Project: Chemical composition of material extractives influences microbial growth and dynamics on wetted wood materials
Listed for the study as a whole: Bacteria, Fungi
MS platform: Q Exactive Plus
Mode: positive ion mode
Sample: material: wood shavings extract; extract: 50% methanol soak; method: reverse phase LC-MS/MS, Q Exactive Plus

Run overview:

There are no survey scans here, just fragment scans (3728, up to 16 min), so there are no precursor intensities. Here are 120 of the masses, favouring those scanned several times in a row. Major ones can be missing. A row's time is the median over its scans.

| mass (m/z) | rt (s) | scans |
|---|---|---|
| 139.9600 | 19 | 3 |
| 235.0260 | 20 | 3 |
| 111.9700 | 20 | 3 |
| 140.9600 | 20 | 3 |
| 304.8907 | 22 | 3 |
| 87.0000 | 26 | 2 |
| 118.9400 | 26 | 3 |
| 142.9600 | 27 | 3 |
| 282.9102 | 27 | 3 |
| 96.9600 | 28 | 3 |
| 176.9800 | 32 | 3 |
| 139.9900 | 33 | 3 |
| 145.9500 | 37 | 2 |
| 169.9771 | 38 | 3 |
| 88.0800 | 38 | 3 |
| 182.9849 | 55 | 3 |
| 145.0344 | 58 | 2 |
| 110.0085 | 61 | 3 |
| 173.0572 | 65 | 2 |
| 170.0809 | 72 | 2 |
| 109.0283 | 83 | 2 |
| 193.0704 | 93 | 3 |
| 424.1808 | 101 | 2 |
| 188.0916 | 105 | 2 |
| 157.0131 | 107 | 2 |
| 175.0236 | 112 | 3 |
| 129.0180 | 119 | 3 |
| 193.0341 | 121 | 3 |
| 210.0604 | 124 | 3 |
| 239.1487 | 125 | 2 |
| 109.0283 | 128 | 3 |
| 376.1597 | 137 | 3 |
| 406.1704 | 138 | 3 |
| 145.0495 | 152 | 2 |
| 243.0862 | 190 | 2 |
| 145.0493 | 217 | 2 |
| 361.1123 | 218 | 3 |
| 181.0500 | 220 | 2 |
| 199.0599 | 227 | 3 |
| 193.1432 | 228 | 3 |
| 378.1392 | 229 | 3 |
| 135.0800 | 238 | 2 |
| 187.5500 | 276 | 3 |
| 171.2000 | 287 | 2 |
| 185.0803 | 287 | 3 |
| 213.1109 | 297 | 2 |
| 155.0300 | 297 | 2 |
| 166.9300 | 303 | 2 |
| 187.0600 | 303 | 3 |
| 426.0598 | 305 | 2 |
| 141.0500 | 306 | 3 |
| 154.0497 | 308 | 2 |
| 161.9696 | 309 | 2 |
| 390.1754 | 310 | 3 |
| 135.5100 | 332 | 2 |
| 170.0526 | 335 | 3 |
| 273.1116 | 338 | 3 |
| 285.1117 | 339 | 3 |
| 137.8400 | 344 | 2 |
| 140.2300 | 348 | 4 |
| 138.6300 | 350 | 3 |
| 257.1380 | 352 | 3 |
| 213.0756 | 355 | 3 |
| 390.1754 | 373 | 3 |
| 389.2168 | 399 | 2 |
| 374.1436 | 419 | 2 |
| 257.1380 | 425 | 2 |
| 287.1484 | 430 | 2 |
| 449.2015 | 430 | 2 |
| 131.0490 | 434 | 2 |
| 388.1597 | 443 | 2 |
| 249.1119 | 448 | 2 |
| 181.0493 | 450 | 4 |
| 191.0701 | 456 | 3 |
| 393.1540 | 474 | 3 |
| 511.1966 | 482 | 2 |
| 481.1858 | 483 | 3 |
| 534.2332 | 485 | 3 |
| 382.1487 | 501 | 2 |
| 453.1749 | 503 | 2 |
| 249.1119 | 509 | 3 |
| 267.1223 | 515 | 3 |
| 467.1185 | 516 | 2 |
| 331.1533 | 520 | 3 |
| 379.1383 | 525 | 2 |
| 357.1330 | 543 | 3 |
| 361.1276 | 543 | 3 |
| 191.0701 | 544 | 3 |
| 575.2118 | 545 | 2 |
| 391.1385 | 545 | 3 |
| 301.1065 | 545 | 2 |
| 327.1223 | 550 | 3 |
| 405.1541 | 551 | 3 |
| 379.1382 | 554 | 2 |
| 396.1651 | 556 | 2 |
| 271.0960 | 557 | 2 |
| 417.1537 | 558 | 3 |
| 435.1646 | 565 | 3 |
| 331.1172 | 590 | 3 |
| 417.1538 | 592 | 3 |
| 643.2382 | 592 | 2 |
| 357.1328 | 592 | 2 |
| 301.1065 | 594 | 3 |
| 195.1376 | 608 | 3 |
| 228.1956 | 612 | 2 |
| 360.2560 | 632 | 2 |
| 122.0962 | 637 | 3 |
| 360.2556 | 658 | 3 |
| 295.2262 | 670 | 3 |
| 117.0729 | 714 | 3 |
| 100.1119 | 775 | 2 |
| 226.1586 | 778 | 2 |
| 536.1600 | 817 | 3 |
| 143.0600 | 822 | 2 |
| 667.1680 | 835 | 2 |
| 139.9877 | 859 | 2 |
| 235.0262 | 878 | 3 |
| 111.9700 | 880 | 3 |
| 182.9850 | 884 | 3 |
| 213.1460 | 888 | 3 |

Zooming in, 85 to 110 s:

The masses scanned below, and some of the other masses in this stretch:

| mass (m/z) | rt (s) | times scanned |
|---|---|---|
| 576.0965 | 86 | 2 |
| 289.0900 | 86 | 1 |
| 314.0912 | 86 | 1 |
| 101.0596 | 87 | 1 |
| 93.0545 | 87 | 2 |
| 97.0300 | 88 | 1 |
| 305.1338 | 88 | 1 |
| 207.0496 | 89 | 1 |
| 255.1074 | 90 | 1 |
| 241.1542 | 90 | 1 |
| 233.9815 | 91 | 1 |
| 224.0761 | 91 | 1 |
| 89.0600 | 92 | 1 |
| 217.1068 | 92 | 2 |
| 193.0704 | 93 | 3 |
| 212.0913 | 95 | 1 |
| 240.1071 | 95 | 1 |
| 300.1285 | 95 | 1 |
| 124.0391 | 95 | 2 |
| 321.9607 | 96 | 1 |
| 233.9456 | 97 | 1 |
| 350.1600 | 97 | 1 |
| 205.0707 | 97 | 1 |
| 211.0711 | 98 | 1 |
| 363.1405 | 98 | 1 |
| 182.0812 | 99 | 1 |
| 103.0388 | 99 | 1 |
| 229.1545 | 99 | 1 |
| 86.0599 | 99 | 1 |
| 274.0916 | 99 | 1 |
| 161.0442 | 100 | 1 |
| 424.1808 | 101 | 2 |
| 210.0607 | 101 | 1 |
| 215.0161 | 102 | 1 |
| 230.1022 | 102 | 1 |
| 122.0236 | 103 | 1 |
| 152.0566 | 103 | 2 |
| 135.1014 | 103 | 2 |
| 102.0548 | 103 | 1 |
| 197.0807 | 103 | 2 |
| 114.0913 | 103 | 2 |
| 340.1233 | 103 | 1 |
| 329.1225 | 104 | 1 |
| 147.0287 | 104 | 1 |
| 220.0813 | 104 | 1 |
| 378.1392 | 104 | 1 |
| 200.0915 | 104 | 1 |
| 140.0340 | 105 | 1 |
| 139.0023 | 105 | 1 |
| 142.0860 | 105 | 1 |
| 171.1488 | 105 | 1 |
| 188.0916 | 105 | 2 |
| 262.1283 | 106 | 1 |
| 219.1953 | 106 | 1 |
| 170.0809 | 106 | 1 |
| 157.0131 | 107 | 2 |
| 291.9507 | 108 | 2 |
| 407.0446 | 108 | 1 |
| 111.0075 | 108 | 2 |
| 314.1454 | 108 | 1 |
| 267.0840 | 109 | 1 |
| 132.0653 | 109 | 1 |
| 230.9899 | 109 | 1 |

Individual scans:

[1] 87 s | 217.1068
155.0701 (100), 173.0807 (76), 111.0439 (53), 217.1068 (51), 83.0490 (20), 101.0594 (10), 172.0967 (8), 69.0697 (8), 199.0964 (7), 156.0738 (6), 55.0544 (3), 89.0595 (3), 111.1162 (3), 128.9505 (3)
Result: Composition C10H17O5+; not identified further. Estimated probability 0.99.
Assigned peaks:
- 69.0697: C5H9+ (C5H8O5 lost)
- 83.0490: C5H7O+ (C5H10O4 lost)
- 101.0594: C5H9O2+ (C5H8O3 lost)
- 111.0439: C6H7O2+ (C4H10O3 lost)
- 155.0701: C8H11O3+ (C2H6O2 lost)
- 173.0807: C8H13O4+ (C2H4O lost)
- 199.0964: C10H15O4+ (H2O lost)
- 217.1068: C10H17O5+ (precursor)

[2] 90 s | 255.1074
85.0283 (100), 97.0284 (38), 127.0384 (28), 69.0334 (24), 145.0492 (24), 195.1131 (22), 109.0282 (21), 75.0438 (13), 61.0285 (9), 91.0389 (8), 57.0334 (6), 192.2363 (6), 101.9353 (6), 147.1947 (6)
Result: [M+H]+ of C9H18O8; a weak lead is OCC(O)COC1OC(CO)C(O)C(O)C1O or something close to it. Estimated probability 0.69. Class: Glycerolipids.
Assigned peaks:
- 57.0334: C3H5O+ (C6H14O7 lost)
- 61.0285: C2H5O2+ (C7H14O6 lost)
- 69.0334: C4H5O+
- 75.0438: C3H7O2+ (C6H12O6 lost)
- 85.0283: C4H5O2+
- 91.0389: C3H7O3+ (C6H12O5 lost)
- 97.0284: C5H5O2+
- 109.0282: C6H5O2+
- 127.0384: C6H7O3+
- 145.0492: C6H9O4+

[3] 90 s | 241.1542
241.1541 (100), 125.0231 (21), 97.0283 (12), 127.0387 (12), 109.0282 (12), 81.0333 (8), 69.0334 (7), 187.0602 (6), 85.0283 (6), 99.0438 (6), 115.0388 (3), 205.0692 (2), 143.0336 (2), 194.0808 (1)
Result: Best ion formula, uncertain: C12H21N2O3+. Estimated probability 0.84.
Assigned peaks:
- 69.0334: C4H5O+ (C8H16N2O2 lost)
- 81.0333: C5H5O+ (C7H16N2O2 lost)
- 85.0283: C4H5O2+ (C8H16N2O lost)
- 97.0283: C5H5O2+ (C7H16N2O lost)
- 99.0438: C5H7O2+ (C7H14N2O lost)
- 109.0282: C6H5O2+ (C6H16N2O lost)
- 115.0388: C5H7O3+ (C7H14N2 lost)
- 125.0231: C6H5O3+ (C6H16N2 lost)
- 127.0387: C6H7O3+ (C6H14N2 lost)
- 241.1541: C12H21N2O3+ (precursor)

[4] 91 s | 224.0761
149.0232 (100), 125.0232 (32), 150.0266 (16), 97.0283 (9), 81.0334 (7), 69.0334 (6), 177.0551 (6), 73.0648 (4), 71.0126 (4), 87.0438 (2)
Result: Composition C7H14NO7+; not identified further. This ion alone may not settle the call. Much of the strong signal is not assigned to this ion.

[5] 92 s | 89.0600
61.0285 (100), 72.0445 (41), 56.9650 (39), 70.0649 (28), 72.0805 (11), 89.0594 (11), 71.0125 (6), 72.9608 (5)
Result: Losses from the precursor: C2H4 to 61.0285. Low-mass fragments fit 61.0285 C2H5O2+. Formula: undetermined. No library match.

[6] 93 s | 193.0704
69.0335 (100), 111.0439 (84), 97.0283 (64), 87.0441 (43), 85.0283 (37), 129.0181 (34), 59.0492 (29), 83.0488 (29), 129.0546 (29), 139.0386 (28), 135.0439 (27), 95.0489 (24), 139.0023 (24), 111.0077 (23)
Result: Ion C7H13O6+, likely [M+H]+ of C7H12O6; structure open. Estimated probability 0.91.
Possible structures for C7H12O6 [M+H]+ (probability):
- 3,4-dihydroxy-6-(hydroxymethyl)-5-methoxyoxan-2-one, COC1C(CO)OC(=O)C(O)C1O (0.05)
- COCC(O)C1OC(=O)C(O)C1O (in silico) (0.05)
- other (0.90)
Assigned peaks:
- 59.0492: C3H7O+ (C4H6O5 lost)
- 69.0335: C4H5O+ (C3H8O5 lost)
- 83.0488: C5H7O+ (C2H6O5 lost)
- 85.0283: C4H5O2+ (C3H8O4 lost)
- 87.0441: C4H7O2+ (C3H6O4 lost)
- 95.0489: C6H7O+
- 97.0283: C5H5O2+
- 111.0077: C5H3O3+
- 111.0439: C6H7O2+
- 129.0181: C5H5O4+
- 129.0546: C6H9O3+ (CH2O2 + H2O lost)
- 139.0386: C7H7O3+ (3 H2O lost)

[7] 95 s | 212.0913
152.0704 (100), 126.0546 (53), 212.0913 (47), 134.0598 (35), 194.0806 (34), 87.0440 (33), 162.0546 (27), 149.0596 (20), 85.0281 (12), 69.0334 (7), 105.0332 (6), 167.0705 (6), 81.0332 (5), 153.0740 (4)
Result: Ion C10H14NO4+, likely [M+H]+ of C10H13NO4; structure open. Estimated probability 0.91.
Assigned peaks:
- 69.0334: C4H5O+ (C6H9NO3 lost)
- 81.0332: C5H5O+ (C5H9NO3 lost)
- 85.0281: C4H5O2+ (C6H9NO2 lost)
- 87.0440: C4H7O2+ (C6H7NO2 lost)
- 105.0332: C7H5O+ (C3H9NO3 lost)
- 126.0546: C6H8NO2+ (C4H6O2 lost)
- 134.0598: C8H8NO+ (C2H6O3 lost)
- 149.0596: C9H9O2+ (CH5NO2 lost)
- 152.0704: C8H10NO2+ (C2H4O2 lost)
- 162.0546: C9H8NO2+
- 167.0705: C9H11O3+ (CH3NO lost)
- 194.0806: C10H12NO3+ (H2O lost)
- 212.0913: C10H14NO4+ (precursor)

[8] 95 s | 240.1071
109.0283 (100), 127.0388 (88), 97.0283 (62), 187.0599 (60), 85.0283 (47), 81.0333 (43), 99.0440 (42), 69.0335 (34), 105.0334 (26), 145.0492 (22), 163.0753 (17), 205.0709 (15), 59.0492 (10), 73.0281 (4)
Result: Ion C8H18NO7+, likely [M+NH4]+ of C8H14O7; structure open. Estimated probability 0.99.
Assigned peaks:
- 59.0492: C3H7O+ (C5H11NO6 lost)
- 69.0335: C4H5O+
- 73.0281: C3H5O2+ (C5H13NO5 lost)
- 81.0333: C5H5O+
- 85.0283: C4H5O2+
- 97.0283: C5H5O2+
- 99.0440: C5H7O2+
- 105.0334: C7H5O+
- 109.0283: C6H5O2+
- 127.0388: C6H7O3+
- 145.0492: C6H9O4+
- 187.0599: C8H11O5+ (2 H2O + NH3 lost)
- 205.0709: C8H13O6+ (H2O + NH3 lost)

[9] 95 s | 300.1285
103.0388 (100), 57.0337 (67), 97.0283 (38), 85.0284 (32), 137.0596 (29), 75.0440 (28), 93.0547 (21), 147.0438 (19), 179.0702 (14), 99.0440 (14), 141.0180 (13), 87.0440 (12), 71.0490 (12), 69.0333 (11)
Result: Ion C10H22NO9+, likely [M+NH4]+ of C10H18O9; structure open. Estimated probability 0.94.
Assigned peaks:
- 57.0337: C3H5O+
- 69.0333: C4H5O+
- 71.0490: C4H7O+
- 75.0440: C3H7O2+
- 85.0284: C4H5O2+
- 87.0440: C4H7O2+
- 93.0547: C3H9O3+
- 97.0283: C5H5O2+
- 99.0440: C5H7O2+
- 103.0388: C4H7O3+ (C6H15NO6 lost)
- 137.0596: C8H9O2+
- 141.0180: C6H5O4+
- 147.0438: C9H7O2+

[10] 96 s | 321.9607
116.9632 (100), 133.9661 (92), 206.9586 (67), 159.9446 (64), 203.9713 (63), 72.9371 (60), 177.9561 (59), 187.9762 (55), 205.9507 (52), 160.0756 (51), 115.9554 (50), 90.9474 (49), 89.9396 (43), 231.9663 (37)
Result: Likely inorganic or metal-containing ion. Estimated probability 0.80.

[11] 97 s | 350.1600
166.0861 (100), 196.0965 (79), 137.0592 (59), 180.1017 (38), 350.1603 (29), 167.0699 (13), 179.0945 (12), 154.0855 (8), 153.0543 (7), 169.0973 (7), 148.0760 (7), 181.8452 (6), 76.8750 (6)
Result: Tentative formulas, best first: C18H24NO6+ 0.83. Under C18H24NO6+: fragments: 196.0965 C10H14NO3+, 180.1017 C10H14NO2+, 167.0699 C9H11O3+, 166.0861 C9H12NO2+, 154.0855 C8H12NO2+, 153.0543 C8H9O3+, 137.0592 C8H9O2+. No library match.

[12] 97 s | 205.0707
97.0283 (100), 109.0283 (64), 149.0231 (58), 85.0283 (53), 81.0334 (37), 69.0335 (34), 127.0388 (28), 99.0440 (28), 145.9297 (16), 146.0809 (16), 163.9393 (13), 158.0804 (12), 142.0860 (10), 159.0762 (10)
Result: Appears at about the same time as scan 8, and together they fit one molecule, C8H14O7, as [M+NH4]+ there and [M+H-H2O]+ here. So this ion is probably C8H13O6+.
Assigned peaks:
- 69.0335: C4H5O+ (C4H8O5 lost)
- 81.0334: C5H5O+ (C3H8O5 lost)
- 85.0283: C4H5O2+ (C4H8O4 lost)
- 97.0283: C5H5O2+ (C3H8O4 lost)
- 99.0440: C5H7O2+ (C3H6O4 lost)
- 109.0283: C6H5O2+
- 127.0388: C6H7O3+ (C2H6O3 lost)

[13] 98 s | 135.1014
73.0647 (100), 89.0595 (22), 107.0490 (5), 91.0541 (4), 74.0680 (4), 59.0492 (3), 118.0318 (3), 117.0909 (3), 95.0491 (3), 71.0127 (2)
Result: Composition C6H15O3+; not identified further. Estimated probability 1.00.
Assigned peaks:
- 73.0647: C4H9O+ (C2H6O2 lost)
- 89.0595: C4H9O2+ (C2H6O lost)

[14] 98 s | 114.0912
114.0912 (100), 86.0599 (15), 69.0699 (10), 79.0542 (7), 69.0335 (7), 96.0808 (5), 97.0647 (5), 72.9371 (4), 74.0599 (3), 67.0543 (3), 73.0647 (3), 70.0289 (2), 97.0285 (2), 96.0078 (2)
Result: Composition C6H12NO+; not identified further. Estimated probability 1.00.
Assigned peaks:
- 67.0543: C5H7+ (CH5NO lost)
- 69.0335: C4H5O+ (C2H7N lost)
- 69.0699: C5H9+ (CH3NO lost)
- 70.0289: C3H4NO+ (C3H8 lost)
- 73.0647: C4H9O+ (C2H3N lost)
- 74.0599: C3H8NO+ (C3H4 lost)
- 79.0542: C6H7+ (H2O + NH3 lost)
- 86.0599: C4H8NO+ (C2H4 lost)
- 96.0808: C6H10N+ (H2O lost)
- 97.0647: C6H9O+ (NH3 lost)
- 114.0912: C6H12NO+ (precursor)

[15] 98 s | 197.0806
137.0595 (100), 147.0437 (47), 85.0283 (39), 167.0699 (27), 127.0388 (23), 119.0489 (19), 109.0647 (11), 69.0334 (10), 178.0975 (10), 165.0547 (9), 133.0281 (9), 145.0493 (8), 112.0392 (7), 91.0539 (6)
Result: Composition C10H13O4+; not identified further. Estimated probability 0.97.
Assigned peaks:
- 69.0334: C4H5O+ (C6H8O3 lost)
- 85.0283: C4H5O2+ (C6H8O2 lost)
- 91.0539: C7H7+ (C3H6O4 lost)
- 109.0647: C7H9O+ (C3H4O3 lost)
- 119.0489: C8H7O+ (C2H6O3 lost)
- 127.0388: C6H7O3+ (C4H6O lost)
- 133.0281: C8H5O2+
- 137.0595: C8H9O2+ (C2H4O2 lost)
- 145.0493: C6H9O4+ (C4H4 lost)
- 147.0437: C9H7O2+
- 165.0547: C9H9O3+ (CH4O lost)
- 167.0699: C9H11O3+ (CH2O lost)

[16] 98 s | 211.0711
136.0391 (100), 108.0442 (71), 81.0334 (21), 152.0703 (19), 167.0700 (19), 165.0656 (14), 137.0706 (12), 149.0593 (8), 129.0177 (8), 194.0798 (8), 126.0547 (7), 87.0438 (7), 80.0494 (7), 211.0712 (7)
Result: Composition C9H11N2O4+; not identified further. Estimated probability 0.99.
Assigned peaks:
- 80.0494: C5H6N+ (C4H5NO4 lost)
- 81.0334: C5H5O+ (C4H6N2O3 lost)
- 87.0438: C4H7O2+ (C5H4N2O2 lost)
- 108.0442: C6H6NO+ (C3H5NO3 lost)
- 126.0547: C6H8NO2+ (C3H3NO2 lost)
- 129.0177: C5H5O4+ (C4H6N2 lost)
- 136.0391: C7H6NO2+ (C2H5NO2 lost)
- 137.0706: C7H9N2O+ (C2H2O3 lost)
- 152.0703: C8H10NO2+ (CHNO2 lost)
- 165.0656: C8H9N2O2+ (CH2O2 lost)
- 211.0712: C9H11N2O4+ (precursor)

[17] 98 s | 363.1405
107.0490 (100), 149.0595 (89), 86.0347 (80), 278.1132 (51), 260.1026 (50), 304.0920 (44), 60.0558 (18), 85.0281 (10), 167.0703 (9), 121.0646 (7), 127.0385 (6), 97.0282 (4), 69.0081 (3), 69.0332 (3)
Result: Low-mass fragments fit 85.0281 C4H5O2+. Formula: undetermined. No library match.

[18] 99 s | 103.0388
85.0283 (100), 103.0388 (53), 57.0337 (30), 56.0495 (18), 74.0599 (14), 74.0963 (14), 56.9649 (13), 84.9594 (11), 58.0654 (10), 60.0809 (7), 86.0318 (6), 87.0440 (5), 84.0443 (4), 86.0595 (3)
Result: Best ion formula, uncertain: C4H7O3+. Estimated probability 0.58.
Assigned peaks:
- 57.0337: C3H5O+ (CH2O2 lost)
- 85.0283: C4H5O2+ (H2O lost)
- 103.0388: C4H7O3+ (precursor)

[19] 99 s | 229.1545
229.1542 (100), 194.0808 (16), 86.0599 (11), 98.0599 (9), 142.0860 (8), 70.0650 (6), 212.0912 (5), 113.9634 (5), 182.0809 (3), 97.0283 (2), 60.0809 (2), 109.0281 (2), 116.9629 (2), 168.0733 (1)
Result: Best ion formula, uncertain: C11H21N2O3+. Estimated probability 0.59.
Assigned peaks:
- 60.0809: C3H10N+ (C8H11NO3 lost)
- 70.0650: C4H8N+ (C7H13NO3 lost)
- 86.0599: C4H8NO+ (C7H13NO2 lost)
- 97.0283: C5H5O2+ (C6H16N2O lost)
- 98.0599: C5H8NO+ (C6H13NO2 lost)
- 109.0281: C6H5O2+
- 142.0860: C7H12NO2+ (C4H9NO lost)
- 229.1542: C11H21N2O3+ (precursor)

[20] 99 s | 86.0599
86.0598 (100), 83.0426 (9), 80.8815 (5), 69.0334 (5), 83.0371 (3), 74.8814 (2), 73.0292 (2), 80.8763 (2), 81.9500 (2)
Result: Composition C4H8NO+; not identified further.

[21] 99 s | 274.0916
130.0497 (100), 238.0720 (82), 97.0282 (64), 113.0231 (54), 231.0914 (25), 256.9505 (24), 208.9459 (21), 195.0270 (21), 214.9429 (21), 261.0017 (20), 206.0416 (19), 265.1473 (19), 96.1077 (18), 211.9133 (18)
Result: Best ion formula, uncertain: C11H16NO7+.

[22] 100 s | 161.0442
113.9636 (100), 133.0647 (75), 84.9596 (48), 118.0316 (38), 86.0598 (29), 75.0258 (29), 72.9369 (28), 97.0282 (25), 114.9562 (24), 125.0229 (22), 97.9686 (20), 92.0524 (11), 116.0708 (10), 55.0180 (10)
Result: Composition C6H9O5+; not identified further. Much of the strong signal is not assigned to this ion.

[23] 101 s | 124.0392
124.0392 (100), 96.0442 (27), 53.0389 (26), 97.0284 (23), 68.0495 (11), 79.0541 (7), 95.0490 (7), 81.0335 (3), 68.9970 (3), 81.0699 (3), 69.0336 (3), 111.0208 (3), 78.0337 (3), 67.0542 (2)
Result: Composition C6H6NO2+; not identified further. Estimated probability 1.00.
Assigned peaks:
- 53.0389: C4H5+ (C2HNO2 lost)
- 68.0495: C4H6N+ (C2O2 lost)
- 68.9970: C3HO2+ (C3H5N lost)
- 69.0336: C4H5O+ (C2HNO lost)
- 78.0337: C5H4N+ (CH2O2 lost)
- 81.0335: C5H5O+ (HNCO lost)
- 96.0442: C5H6NO+ (CO lost)
- 97.0284: C5H5O2+ (HCN lost)
- 124.0392: C6H6NO2+ (precursor)

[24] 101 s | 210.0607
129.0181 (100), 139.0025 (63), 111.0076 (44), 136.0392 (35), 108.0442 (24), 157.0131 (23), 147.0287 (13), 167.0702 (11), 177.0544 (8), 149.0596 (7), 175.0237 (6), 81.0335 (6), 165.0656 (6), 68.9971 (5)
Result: Likely Citric acid, O=C(O)CC(O)(CC(=O)O)C(=O)O (C6H8O7, [M+NH4]+). Estimated probability 0.79.
Possible structures for C6H8O7 [M+NH4]+ (probability):
- Citric acid, O=C(O)CC(O)(CC(=O)O)C(=O)O (0.79)
- other (0.21)
Assigned peaks:
- 68.9971: C3HO2+
- 81.0335: C5H5O+
- 111.0076: C5H3O3+
- 129.0181: C5H5O4+
- 147.0287: C5H7O5+ (CH5NO2 lost)
- 157.0131: C6H5O5+ (2 H2O + NH3 lost)
- 175.0237: C6H7O6+ (H2O + NH3 lost)

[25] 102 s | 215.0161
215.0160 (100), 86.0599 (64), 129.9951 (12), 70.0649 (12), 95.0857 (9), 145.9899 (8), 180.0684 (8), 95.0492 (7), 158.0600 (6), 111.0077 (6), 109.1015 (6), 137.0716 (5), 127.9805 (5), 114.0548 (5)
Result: Comes out with scan 24, and the two masses fit one molecule, C6H8O7, as [M+NH4]+ there and [M+Na]+ here. Without that clue: Formula: undetermined. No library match.

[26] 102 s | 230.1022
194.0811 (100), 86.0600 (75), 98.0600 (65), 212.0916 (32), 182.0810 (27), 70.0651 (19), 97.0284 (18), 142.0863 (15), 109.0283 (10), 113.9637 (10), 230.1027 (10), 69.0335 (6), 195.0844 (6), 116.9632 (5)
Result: Composition C10H16NO5+; not identified further. Estimated probability 1.00.
Possible structures for C10H17NO6 [M+H-H2O]+ (probability):
- 1-[(2,3,4,5-tetrahydroxyoxan-2-yl)methyl]pyrrolidin-2-one, O=C1CCCN1CC1(O)OCC(O)C(O)C1O (0.21)
- O=C1CCCN1CC1(O)OC(CO)C(O)C1O (in silico) (0.08)
- other (0.71)
Assigned peaks:
- 69.0335: C4H5O+ (C6H11NO4 lost)
- 70.0651: C4H8N+ (C6H8O5 lost)
- 86.0600: C4H8NO+ (C6H8O4 lost)
- 97.0284: C5H5O2+ (C5H11NO3 lost)
- 98.0600: C5H8NO+ (C5H8O4 lost)
- 109.0283: C6H5O2+ (C4H11NO3 lost)
- 142.0863: C7H12NO2+ (C3H4O3 lost)
- 182.0810: C9H12NO3+ (CH4O2 lost)
- 194.0811: C10H12NO3+ (2 H2O lost)
- 212.0916: C10H14NO4+ (H2O lost)
- 230.1027: C10H16NO5+ (precursor)

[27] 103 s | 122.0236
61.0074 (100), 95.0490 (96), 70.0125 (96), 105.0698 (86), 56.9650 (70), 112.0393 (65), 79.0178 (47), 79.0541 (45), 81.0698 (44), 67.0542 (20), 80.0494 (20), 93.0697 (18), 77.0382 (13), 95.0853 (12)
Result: Composition C6H4NO2+; not identified further. Much of the strong signal is not assigned to this ion.

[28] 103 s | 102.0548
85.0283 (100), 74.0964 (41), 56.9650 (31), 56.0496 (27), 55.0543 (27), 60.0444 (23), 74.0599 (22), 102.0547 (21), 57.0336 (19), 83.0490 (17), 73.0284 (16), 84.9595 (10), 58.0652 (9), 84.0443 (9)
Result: Composition C4H8NO2+; not identified further. Estimated probability 0.99.
Assigned peaks:
- 56.0496: C3H6N+ (CH2O2 lost)
- 57.0336: C3H5O+ (CH3NO lost)
- 58.0652: C3H8N+ (CO2 lost)
- 60.0444: C2H6NO+ (C2H2O lost)
- 73.0284: C3H5O2+ (CH3N lost)
- 74.0599: C3H8NO+ (CO lost)
- 84.0443: C4H6NO+ (H2O lost)
- 85.0283: C4H5O2+ (NH3 lost)
- 102.0547: C4H8NO2+ (precursor)

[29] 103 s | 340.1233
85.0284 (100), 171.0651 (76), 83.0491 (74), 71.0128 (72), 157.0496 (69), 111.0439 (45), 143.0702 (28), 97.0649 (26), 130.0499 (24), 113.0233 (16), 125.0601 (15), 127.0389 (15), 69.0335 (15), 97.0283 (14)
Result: Best ion formula, uncertain: C12H22NO10+. Estimated probability 0.76.
Assigned peaks:
- 69.0335: C4H5O+
- 71.0128: C3H3O2+
- 83.0491: C5H7O+
- 85.0284: C4H5O2+
- 97.0283: C5H5O2+
- 97.0649: C6H9O+
- 111.0439: C6H7O2+
- 113.0233: C5H5O3+
- 125.0601: C7H9O2+
- 127.0389: C6H7O3+
- 143.0702: C7H11O3+ (C5H11NO7 lost)
- 157.0496: C7H9O4+ (C5H13NO6 lost)
- 171.0651: C8H11O4+ (C4H11NO6 lost)

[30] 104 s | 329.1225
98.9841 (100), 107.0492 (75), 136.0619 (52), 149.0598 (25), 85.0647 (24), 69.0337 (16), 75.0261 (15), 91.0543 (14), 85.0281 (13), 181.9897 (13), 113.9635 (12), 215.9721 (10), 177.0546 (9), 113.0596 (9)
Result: Losses from the precursor: C6H12O6 to 149.0598. Low-mass fragments fit 113.0596 C6H9O2+, 107.0492 C7H7O+, 91.0543 C7H7+, 85.0281 C4H5O2+, 69.0337 C4H5O+. Formula: undetermined. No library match.

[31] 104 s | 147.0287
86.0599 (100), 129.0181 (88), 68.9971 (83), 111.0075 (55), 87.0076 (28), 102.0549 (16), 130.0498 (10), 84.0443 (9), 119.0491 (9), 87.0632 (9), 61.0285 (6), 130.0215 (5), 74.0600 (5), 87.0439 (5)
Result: Composition C5H7O5+; not identified further. Possibly formed in the source. Estimated probability 1.00.
Assigned peaks:
- 61.0285: C2H5O2+ (C3H2O3 lost)
- 68.9971: C3HO2+ (C2H6O3 lost)
- 87.0076: C3H3O3+ (C2H4O2 lost)
- 111.0075: C5H3O3+ (2 H2O lost)
- 129.0181: C5H5O4+ (H2O lost)

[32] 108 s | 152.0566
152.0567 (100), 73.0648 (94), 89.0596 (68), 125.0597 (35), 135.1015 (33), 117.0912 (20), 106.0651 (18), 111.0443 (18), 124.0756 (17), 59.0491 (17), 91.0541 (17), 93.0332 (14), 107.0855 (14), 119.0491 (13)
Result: Best ion formula, uncertain: C5H6N5O+. Much of the strong signal is not assigned to this ion.

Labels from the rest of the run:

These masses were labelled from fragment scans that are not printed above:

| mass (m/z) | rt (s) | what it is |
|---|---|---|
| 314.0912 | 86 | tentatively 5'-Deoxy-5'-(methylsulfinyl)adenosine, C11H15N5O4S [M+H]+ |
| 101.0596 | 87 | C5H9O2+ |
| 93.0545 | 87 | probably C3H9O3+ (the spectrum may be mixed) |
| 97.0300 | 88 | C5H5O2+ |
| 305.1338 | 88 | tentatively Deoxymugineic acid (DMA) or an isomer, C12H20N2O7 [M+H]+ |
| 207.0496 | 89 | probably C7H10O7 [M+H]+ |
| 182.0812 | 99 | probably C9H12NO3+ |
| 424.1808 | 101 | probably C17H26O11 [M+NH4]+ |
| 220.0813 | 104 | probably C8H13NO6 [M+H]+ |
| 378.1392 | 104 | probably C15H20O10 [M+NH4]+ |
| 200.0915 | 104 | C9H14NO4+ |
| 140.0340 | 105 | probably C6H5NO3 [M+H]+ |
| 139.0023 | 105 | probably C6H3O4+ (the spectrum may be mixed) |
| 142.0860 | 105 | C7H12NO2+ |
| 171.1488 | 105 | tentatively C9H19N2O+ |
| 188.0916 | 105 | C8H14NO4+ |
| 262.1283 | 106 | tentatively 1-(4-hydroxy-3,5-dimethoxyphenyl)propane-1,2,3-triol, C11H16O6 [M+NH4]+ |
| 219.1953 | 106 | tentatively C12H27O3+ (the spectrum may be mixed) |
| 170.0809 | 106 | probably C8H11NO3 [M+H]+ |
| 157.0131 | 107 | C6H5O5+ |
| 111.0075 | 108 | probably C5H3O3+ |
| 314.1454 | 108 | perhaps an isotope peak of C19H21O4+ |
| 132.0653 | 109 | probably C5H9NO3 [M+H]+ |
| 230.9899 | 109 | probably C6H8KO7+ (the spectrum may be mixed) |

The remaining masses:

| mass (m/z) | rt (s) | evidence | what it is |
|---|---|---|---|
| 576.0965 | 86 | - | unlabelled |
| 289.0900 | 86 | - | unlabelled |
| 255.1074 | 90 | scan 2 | tentatively OCC(O)COC1OC(CO)C(O)C(O)C1O or an isomer, C9H18O8 [M+H]+ |
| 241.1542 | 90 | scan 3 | tentatively C12H21N2O3+ |
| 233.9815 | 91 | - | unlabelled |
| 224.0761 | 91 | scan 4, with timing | probably [M+NH4]+ of the molecule that gives 207.0496 (C7H10O7) |
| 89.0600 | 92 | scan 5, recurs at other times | unlabelled (perhaps background, or a peak's tail) |
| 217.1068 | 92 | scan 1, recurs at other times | C10H17O5+ (perhaps background, or a peak's tail) |
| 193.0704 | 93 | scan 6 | probably C7H12O6 [M+H]+ |
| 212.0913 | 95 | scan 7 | probably C10H13NO4 [M+H]+ |
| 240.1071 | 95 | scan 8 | probably C8H14O7 [M+NH4]+ |
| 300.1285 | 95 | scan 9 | probably C10H18O9 [M+NH4]+ |
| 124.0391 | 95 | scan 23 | C6H6NO2+ |
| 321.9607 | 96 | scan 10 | probably an inorganic or metal-containing ion |
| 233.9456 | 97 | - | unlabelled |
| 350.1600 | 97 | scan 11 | unlabelled |
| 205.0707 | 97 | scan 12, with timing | probably [M+H-H2O]+ of the molecule that gives 240.1071 (C8H14O7) |
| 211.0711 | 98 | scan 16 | C9H11N2O4+ |
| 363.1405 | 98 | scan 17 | unlabelled |
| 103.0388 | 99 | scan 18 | tentatively C4H7O3+ |
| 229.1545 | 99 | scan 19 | tentatively C11H21N2O3+ |
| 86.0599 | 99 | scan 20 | probably C4H8NO+ |
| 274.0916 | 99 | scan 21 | tentatively C11H16NO7+ |
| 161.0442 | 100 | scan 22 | probably C6H9O5+ (the spectrum may be mixed) |
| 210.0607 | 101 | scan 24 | likely Citric acid, C6H8O7 [M+NH4]+ |
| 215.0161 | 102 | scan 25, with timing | probably [M+Na]+ of the molecule that gives 210.0607 (likely Citric acid) |
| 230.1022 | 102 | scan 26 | C10H16NO5+ |
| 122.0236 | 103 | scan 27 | probably C6H4NO2+ (the spectrum may be mixed) |
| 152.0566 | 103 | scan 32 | tentatively C5H6N5O+ (the spectrum may be mixed) |
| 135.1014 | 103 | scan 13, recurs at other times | C6H15O3+ (perhaps background, or a peak's tail) |
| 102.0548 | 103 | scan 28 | C4H8NO2+ |
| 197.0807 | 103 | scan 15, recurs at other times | C10H13O4+ (perhaps background, or a peak's tail) |
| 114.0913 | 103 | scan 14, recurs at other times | C6H12NO+ (perhaps background, or a peak's tail) |
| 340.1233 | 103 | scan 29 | tentatively C12H22NO10+ |
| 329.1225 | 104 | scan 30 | unlabelled |
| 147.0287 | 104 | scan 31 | C5H7O5+ |
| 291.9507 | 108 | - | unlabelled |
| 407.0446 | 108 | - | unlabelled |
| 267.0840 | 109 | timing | probably [M+Na]+ of the molecule that gives 262.1283 (C11H16O6) |

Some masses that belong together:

- At 89 s, 2 masses probably come from one molecule, C7H10O7: 207.0496 [M+H]+ and 224.0761 [M+NH4]+.
- At 95 s, 2 masses probably come from one molecule, C8H14O7: 240.1071 [M+NH4]+ and 205.0707 [M+H-H2O]+.
- At 101 s, 2 masses probably come from one molecule, likely Citric acid (C6H8O7): 210.0607 [M+NH4]+ and 215.0161 [M+Na]+.
- At 106 s, 2 masses probably come from one molecule, tentatively 1-(4-hydroxy-3,5-dimethoxyphenyl)propane-1,2,3-triol (C11H16O6): 262.1283 [M+NH4]+ and 267.0840 [M+Na]+.